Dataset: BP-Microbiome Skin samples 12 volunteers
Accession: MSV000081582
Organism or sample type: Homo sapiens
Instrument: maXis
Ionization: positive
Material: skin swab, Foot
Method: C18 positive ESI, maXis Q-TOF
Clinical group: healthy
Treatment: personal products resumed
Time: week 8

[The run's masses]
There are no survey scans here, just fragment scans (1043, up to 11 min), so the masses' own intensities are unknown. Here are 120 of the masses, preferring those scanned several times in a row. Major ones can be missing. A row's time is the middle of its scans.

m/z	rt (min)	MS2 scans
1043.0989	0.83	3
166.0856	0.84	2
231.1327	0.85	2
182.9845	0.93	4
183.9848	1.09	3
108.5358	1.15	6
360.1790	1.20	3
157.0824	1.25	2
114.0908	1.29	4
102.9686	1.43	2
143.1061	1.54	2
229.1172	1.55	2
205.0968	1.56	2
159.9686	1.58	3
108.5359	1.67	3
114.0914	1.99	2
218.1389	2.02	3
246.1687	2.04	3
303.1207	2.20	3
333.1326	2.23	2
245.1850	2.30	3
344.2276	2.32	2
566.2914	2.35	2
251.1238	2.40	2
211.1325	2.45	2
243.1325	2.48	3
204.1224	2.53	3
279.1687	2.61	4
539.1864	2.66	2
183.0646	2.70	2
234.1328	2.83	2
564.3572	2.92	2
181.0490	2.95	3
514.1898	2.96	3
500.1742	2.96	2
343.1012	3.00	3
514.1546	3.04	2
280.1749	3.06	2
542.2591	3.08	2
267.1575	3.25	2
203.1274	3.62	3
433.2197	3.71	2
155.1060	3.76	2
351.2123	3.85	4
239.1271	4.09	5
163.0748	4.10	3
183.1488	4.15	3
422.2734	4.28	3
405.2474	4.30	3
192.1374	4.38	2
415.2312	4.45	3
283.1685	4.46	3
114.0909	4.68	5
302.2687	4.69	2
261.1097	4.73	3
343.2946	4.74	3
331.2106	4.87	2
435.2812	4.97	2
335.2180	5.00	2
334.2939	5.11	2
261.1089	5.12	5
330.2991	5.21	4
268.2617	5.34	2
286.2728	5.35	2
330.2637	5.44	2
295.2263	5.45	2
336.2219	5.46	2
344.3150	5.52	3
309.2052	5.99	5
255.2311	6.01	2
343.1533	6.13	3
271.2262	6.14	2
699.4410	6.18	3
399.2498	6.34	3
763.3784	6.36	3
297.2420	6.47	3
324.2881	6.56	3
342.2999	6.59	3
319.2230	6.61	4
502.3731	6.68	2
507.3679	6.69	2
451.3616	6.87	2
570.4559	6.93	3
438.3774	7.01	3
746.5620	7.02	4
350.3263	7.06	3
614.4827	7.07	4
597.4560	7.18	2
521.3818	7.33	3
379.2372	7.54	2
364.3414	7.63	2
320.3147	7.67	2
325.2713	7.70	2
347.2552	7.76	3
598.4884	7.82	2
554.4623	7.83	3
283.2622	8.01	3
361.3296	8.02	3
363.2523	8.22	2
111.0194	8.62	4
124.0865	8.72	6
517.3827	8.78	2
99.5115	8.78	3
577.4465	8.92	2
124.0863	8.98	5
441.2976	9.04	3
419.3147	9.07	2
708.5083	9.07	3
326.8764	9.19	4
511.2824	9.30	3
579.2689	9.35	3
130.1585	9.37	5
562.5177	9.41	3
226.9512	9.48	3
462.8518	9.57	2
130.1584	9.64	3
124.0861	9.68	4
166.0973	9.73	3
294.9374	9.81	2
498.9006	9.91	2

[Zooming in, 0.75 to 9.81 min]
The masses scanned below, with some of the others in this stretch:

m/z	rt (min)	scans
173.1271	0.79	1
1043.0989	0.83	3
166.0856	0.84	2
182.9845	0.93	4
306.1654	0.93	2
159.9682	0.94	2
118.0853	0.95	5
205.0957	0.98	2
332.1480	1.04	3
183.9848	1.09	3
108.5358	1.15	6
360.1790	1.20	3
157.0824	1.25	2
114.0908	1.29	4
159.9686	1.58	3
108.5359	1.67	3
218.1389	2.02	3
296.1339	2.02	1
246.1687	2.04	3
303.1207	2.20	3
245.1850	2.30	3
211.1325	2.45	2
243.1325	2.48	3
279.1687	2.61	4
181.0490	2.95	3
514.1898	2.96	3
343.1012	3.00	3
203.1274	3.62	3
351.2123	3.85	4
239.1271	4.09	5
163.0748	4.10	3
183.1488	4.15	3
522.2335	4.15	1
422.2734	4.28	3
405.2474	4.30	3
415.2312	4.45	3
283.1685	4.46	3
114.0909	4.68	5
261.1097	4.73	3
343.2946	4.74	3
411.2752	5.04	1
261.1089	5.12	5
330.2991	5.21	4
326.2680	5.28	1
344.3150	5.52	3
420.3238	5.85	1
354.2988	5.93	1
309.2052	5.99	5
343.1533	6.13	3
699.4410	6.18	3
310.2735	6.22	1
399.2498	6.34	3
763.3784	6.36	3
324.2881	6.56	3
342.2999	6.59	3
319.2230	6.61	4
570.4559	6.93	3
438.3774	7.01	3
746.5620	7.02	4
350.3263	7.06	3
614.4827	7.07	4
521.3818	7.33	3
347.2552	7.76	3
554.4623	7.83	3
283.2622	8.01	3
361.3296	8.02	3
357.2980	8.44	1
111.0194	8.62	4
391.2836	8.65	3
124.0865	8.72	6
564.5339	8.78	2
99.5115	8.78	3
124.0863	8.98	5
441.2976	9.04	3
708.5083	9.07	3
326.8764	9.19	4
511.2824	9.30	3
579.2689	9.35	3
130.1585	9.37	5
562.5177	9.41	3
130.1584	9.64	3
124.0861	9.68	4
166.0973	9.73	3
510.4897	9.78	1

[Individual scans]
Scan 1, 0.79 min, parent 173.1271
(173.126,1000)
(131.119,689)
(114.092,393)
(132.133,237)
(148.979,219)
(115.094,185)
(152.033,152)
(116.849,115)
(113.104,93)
Fragments with one fitting formula: 131.119 C6H15N2O+. Formula: undetermined. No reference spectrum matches.

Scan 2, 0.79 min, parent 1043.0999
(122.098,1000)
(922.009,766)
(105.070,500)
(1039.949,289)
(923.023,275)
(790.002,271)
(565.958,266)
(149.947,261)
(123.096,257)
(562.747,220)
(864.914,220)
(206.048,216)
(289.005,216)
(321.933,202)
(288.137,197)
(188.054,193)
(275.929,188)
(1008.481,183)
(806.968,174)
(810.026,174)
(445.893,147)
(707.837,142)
Fragments with one fitting formula: 122.098 C8H12N+, 105.070 C8H9+. Formula: undetermined. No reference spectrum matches.

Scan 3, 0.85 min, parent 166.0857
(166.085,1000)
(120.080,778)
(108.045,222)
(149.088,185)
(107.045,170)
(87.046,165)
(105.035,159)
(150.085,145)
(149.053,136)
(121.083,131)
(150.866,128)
[M+H]+ of C9H11NO2; best candidate, uncertain: Phenylalanine, NC(Cc1ccccc1)C(=O)O.

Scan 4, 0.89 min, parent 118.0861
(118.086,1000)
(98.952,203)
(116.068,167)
Tentative composition C5H12NO2+. A better scan would help confirm this.

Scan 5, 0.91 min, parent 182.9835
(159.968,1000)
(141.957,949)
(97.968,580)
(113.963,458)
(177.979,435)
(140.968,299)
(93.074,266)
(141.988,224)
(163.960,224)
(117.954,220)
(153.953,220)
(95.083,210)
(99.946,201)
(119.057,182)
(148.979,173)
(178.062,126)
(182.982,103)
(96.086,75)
Likely inorganic or metal-containing ion. A better scan would help confirm this. Confidence 0.77.

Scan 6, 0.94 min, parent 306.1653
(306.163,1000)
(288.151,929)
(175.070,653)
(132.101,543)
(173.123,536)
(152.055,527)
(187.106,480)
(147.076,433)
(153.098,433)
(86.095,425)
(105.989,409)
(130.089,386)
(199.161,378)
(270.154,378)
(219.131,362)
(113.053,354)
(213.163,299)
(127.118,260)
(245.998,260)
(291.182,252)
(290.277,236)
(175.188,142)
Composition C12H24N3O6+; not identified further. A better scan would help confirm this.

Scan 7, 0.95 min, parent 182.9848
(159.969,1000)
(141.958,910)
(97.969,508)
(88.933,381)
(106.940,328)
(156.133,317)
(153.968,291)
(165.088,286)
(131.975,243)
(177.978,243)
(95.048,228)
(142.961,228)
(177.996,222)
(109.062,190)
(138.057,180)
Likely inorganic or metal-containing ion. A better scan would help confirm this. Confidence 0.78.

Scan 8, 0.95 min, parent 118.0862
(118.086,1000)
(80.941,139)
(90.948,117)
Composition C5H12NO2+; not identified further. A better scan would help confirm this.

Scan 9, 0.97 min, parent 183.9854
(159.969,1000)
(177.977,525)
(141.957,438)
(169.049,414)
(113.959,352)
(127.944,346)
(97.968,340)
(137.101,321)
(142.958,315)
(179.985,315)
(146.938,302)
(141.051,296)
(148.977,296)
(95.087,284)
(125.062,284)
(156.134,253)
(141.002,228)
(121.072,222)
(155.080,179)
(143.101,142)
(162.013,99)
Likely inorganic or metal-containing ion. A better scan would help confirm this. Confidence 0.74.

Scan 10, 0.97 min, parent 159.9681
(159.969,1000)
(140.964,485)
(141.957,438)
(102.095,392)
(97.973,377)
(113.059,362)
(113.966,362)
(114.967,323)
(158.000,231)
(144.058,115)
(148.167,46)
Likely inorganic or metal-containing ion. A better scan would help confirm this. Confidence 0.74.

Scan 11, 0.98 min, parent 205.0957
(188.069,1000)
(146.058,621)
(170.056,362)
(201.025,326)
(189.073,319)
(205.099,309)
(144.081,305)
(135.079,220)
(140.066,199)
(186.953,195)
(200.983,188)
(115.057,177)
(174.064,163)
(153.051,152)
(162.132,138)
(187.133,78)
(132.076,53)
Tentative composition C11H13N2O2+. Some main peaks are unassigned, so the spectrum may be mixed.

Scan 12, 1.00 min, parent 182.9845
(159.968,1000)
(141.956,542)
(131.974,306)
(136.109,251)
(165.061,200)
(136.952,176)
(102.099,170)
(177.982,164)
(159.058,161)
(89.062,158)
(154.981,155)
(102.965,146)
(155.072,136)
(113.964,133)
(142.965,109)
Likely inorganic or metal-containing ion. A better scan would help confirm this. Confidence 0.78.

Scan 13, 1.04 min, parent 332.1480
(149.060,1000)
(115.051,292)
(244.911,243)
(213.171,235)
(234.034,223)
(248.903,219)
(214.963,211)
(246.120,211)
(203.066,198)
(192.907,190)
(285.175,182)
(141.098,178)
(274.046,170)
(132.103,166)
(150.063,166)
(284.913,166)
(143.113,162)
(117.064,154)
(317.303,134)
Composition C18H22NO5+; not identified further. A better scan would help confirm this. Some main peaks are unassigned, so the spectrum may be mixed.

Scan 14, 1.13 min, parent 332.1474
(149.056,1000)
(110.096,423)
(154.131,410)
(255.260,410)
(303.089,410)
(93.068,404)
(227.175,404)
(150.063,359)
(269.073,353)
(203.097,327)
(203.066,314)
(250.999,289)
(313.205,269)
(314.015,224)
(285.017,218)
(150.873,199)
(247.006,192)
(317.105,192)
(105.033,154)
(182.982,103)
Tentative composition C18H22NO5+. A better scan would help confirm this. Some main peaks are unassigned, so the spectrum may be mixed.

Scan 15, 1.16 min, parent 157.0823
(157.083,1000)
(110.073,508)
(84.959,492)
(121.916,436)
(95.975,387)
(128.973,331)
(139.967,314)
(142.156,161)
Tentative composition C6H14NaO3+. Another ion of the same compound would help confirm this. Some main peaks are unassigned, so the spectrum may be mixed.

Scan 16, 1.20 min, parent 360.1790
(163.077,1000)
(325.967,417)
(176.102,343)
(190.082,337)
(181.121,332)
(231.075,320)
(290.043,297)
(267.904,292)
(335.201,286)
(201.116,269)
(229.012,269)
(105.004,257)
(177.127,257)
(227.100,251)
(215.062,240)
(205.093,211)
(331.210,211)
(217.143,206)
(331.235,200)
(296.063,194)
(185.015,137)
Tentative composition C20H26NO5+. A better scan would help confirm this. Some main peaks are unassigned, so the spectrum may be mixed.

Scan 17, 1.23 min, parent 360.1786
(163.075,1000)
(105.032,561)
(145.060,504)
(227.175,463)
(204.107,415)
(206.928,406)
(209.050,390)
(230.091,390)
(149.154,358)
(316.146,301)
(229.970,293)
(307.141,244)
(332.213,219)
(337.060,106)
Tentative composition C20H26NO5+. A better scan would help confirm this. Some main peaks are unassigned, so the spectrum may be mixed.

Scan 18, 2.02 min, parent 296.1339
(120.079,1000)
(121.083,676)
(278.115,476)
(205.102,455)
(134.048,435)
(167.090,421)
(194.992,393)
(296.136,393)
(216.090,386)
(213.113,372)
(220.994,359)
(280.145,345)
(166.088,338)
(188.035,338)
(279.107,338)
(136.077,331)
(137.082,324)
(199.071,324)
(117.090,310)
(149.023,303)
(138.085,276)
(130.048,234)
Losses from the precursor: NH3 to 279.107, C5H7NO3 to 167.090. Formula: undetermined. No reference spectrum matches.

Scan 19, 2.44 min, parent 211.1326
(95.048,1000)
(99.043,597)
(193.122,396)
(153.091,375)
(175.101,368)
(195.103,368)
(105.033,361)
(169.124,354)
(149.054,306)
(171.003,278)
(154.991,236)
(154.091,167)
Tentative composition C12H19O3+. Confidence 0.89.
Annotated peaks: 95.048 C6H7O+; 99.043 C5H7O2+; 105.033 C7H5O+; 153.091 C9H13O2+ loss of C3H6O; 169.124 C10H17O2+ loss of C2H2O; 193.122 C12H17O2+ loss of H2O; 195.103 C11H15O3+ loss of CH4

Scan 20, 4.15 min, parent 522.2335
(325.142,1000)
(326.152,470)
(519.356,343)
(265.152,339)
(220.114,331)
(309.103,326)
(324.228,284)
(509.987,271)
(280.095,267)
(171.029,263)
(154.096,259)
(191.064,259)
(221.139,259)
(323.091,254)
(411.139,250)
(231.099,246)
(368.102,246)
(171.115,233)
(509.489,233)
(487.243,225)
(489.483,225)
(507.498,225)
Formula: undetermined. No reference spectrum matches.

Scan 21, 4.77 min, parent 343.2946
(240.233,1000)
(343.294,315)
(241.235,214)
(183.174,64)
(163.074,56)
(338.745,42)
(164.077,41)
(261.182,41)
Composition C19H39N2O3+; not identified further. Confidence 0.93. Likely class: Carboxylic acids and derivatives.
Annotated peaks: 163.074 C10H11O2+; 183.174 C12H23O+; 240.233 C15H30NO+; 343.294 C19H39N2O3+ (precursor)

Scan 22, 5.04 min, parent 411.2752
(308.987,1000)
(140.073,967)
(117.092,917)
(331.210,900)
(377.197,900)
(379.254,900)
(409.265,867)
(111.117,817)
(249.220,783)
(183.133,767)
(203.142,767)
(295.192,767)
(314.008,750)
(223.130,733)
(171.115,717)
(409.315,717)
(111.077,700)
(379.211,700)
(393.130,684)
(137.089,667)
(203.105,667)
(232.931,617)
Losses from the precursor: C6H10O5 to 249.220. Fragments with one fitting formula: 111.117 C8H15+. Formula: undetermined. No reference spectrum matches.

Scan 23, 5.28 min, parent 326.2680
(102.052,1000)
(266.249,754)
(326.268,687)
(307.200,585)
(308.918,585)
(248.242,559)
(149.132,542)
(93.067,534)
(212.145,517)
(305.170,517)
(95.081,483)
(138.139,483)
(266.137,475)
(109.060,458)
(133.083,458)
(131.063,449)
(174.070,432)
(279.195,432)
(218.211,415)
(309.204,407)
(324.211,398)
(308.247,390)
Tentative composition C19H36NO3+. Another ion of the same compound would help confirm this. Some main peaks are unassigned, so the spectrum may be mixed.

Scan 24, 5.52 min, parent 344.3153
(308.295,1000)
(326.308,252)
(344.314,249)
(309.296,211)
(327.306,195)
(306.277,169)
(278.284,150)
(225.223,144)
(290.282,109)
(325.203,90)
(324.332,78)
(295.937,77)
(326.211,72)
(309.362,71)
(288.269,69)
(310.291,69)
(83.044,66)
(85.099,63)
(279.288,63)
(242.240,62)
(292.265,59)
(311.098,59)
Composition C20H42NO3+; not identified further. Confidence 0.97.
Annotated peaks: 225.223 C15H29O+; 278.284 C19H36N+; 290.282 C20H36N+ loss of 3 H2O; 292.265 C19H34NO+; 308.295 C20H38NO+ loss of 2 H2O; 326.308 C20H40NO2+ loss of H2O; 344.314 C20H42NO3+ (precursor)

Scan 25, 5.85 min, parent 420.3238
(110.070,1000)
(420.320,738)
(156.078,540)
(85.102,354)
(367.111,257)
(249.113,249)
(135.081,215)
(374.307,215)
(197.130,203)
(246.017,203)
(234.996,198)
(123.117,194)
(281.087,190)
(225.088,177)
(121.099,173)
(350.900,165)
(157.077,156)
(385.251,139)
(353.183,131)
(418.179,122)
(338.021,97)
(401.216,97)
Tentative composition C24H42N3O3+.

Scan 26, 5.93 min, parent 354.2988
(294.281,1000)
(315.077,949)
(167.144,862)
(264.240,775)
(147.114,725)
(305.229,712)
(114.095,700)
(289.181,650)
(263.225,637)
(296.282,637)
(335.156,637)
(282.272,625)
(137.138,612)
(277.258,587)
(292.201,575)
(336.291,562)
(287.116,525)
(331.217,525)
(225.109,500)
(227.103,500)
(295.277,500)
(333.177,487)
Fragments with one fitting formula: 167.144 C11H19O+. Formula: undetermined. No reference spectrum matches.

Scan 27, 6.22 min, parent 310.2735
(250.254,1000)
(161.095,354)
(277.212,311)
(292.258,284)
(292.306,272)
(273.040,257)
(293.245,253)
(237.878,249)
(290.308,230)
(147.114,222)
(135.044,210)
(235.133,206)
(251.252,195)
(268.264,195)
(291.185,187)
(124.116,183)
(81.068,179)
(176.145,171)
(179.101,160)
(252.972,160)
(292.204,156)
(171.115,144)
Composition C19H36NO2+; not identified further.

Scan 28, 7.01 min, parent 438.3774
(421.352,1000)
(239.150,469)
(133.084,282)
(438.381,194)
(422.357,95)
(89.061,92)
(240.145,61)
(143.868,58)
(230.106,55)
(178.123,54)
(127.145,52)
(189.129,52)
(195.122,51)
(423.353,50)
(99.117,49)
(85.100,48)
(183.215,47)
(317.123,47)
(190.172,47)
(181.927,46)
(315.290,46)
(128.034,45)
Ion C23H52NO6+, likely [M+NH4]+ of C23H48O6; structure open. Confidence 0.92.
Ranked candidates for C23H48O6 [M+NH4]+: 2-[2-[2-[2-(2-tridecoxyethoxy)ethoxy]ethoxy]ethoxy]ethanol, CCCCCCCCCCCCCOCCOCCOCCOCCOCCO 0.37; CCCCCCCCCCC(C)COCCOCCOCCOCCOCCO (in silico) 0.03; none of these 0.60
Annotated peaks: 85.100 C6H13+; 99.117 C7H15+; 178.123 C11H16NO+; 195.122 C8H19O5+; 239.150 C10H23O6+; 240.145 C9H22NO6+; 421.352 C23H49O6+ loss of NH3; 438.381 C23H52NO6+ (precursor)

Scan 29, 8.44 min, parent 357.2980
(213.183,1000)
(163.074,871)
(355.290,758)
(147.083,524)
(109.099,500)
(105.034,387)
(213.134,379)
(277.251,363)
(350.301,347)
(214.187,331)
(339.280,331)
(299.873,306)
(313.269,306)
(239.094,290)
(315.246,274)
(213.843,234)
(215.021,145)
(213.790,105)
Tentative composition C21H41O4+. A better scan would help confirm this. Some main peaks are unassigned, so the spectrum may be mixed.

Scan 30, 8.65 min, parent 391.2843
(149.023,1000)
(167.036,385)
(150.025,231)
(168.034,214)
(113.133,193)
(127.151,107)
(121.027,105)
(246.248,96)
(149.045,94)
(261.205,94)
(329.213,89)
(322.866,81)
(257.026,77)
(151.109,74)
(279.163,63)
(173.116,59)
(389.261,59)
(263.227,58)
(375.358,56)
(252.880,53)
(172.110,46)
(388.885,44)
Ion C24H39O4+, likely [M+H]+ of C24H38O4; structure open. Confidence 0.95.
Ranked candidates for C24H38O4 [M+H]+: 2-hexadecoxycarbonylbenzoic acid, CCCCCCCCCCCCCCCCOC(=O)c1ccccc1C(=O)O 0.04; Dioctyl Phthalate, CCCCCCCCOC(=O)c1ccccc1C(=O)OCCCCCCCC 0.03; CCCCCCC(C)OC(=O)c1ccccc1C(=O)OC(C)CCCCCC 0.03; none of these 0.90
Annotated peaks: 113.133 C8H17+; 149.023 C8H5O3+; 173.116 C9H17O3+; 261.205 C14H29O4+; 329.213 C21H29O3+

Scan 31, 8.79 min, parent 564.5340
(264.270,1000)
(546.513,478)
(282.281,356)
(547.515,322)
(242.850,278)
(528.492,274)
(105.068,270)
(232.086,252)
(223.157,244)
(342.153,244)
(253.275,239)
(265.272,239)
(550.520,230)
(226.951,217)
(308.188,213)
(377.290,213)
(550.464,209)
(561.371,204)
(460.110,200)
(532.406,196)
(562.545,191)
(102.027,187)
ceramide; Cer 18:1;O2/18:1; C36H69NO3; [M+H]+.
Annotated peaks: 264.270 C18H34N+; 282.281 C18H36NO+; 550.520 C35H68NO3+ loss of CH2

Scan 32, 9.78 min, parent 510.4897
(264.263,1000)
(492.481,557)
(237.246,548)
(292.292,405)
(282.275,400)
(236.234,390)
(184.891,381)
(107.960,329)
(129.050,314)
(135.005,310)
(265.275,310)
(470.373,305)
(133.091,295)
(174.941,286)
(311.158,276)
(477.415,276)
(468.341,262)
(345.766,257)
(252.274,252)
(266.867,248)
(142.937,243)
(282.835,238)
Tentative composition C32H64NO3+. Some main peaks are unassigned, so the spectrum may be mixed.

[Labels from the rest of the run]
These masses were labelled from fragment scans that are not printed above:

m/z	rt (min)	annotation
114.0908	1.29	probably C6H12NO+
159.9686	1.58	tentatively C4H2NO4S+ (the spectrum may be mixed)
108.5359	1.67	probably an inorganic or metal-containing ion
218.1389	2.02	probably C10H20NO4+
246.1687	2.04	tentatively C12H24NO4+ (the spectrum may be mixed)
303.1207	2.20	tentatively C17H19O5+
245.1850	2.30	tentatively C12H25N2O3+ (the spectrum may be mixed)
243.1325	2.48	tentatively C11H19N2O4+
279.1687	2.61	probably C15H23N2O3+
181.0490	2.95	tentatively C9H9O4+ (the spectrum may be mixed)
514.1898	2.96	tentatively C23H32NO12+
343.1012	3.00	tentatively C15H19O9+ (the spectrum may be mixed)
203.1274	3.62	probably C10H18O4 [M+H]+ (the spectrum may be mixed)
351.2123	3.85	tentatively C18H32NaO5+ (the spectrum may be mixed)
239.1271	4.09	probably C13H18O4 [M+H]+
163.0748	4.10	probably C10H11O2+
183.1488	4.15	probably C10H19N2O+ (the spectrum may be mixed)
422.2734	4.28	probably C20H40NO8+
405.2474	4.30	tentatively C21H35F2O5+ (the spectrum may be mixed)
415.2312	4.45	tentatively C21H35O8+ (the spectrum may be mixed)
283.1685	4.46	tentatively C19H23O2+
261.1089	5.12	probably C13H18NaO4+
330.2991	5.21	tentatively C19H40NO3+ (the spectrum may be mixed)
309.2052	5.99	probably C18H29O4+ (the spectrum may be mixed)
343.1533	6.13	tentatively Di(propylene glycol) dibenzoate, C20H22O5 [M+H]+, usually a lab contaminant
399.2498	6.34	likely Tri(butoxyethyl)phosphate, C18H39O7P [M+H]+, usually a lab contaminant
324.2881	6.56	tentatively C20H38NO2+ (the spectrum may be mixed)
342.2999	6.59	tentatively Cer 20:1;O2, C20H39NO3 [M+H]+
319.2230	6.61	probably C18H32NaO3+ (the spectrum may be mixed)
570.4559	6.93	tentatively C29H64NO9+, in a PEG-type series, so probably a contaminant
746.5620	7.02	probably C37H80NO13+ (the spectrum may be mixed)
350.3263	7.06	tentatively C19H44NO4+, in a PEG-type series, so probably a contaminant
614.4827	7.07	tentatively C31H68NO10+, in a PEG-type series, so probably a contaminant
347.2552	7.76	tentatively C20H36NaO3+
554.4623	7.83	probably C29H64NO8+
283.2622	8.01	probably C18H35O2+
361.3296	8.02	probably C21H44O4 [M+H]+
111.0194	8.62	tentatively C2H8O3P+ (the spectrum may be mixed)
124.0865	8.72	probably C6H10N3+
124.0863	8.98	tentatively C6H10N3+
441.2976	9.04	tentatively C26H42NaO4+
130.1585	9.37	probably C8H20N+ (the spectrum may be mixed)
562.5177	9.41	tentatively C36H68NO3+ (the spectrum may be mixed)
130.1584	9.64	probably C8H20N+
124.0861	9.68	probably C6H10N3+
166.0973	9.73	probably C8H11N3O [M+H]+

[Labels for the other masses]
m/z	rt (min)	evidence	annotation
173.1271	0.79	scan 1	unassigned
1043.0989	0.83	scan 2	unassigned
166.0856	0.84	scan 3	tentatively Phenylalanine, C9H11NO2 [M+H]+
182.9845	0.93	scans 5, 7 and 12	probably an inorganic or metal-containing ion
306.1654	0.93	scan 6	probably C12H24N3O6+
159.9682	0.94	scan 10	probably an inorganic or metal-containing ion
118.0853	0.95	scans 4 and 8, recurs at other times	tentatively C5H12NO2+ (perhaps background, or a peak's tail)
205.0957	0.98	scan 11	tentatively C11H13N2O2+ (the spectrum may be mixed)
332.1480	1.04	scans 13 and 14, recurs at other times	probably C18H22NO5+ (the spectrum may be mixed) (perhaps background, or a peak's tail)
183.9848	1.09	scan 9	probably an inorganic or metal-containing ion
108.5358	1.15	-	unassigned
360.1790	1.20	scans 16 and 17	tentatively C20H26NO5+ (the spectrum may be mixed)
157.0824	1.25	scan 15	tentatively C6H14NaO3+ (the spectrum may be mixed)
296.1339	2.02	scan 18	unassigned
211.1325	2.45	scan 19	tentatively C12H19O3+
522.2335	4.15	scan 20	unassigned
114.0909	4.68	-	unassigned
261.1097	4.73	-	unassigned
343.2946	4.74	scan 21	C19H39N2O3+
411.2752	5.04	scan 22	unassigned
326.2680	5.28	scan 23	tentatively C19H36NO3+ (the spectrum may be mixed)
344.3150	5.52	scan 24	C20H42NO3+
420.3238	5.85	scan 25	tentatively C24H42N3O3+
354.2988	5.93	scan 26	unassigned
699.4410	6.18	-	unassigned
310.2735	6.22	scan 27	probably C19H36NO2+
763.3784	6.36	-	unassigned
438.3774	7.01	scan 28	probably C23H48O6 [M+NH4]+, in a PEG-type series, so probably a contaminant
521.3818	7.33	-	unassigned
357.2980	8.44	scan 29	tentatively C21H41O4+ (the spectrum may be mixed)
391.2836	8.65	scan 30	probably C24H38O4 [M+H]+
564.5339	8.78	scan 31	Cer 18:1;O2/18:1, C36H69NO3 [M+H]+
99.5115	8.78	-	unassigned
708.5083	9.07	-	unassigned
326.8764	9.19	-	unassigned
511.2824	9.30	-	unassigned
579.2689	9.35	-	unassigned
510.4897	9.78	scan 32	tentatively C32H64NO3+ (the spectrum may be mixed)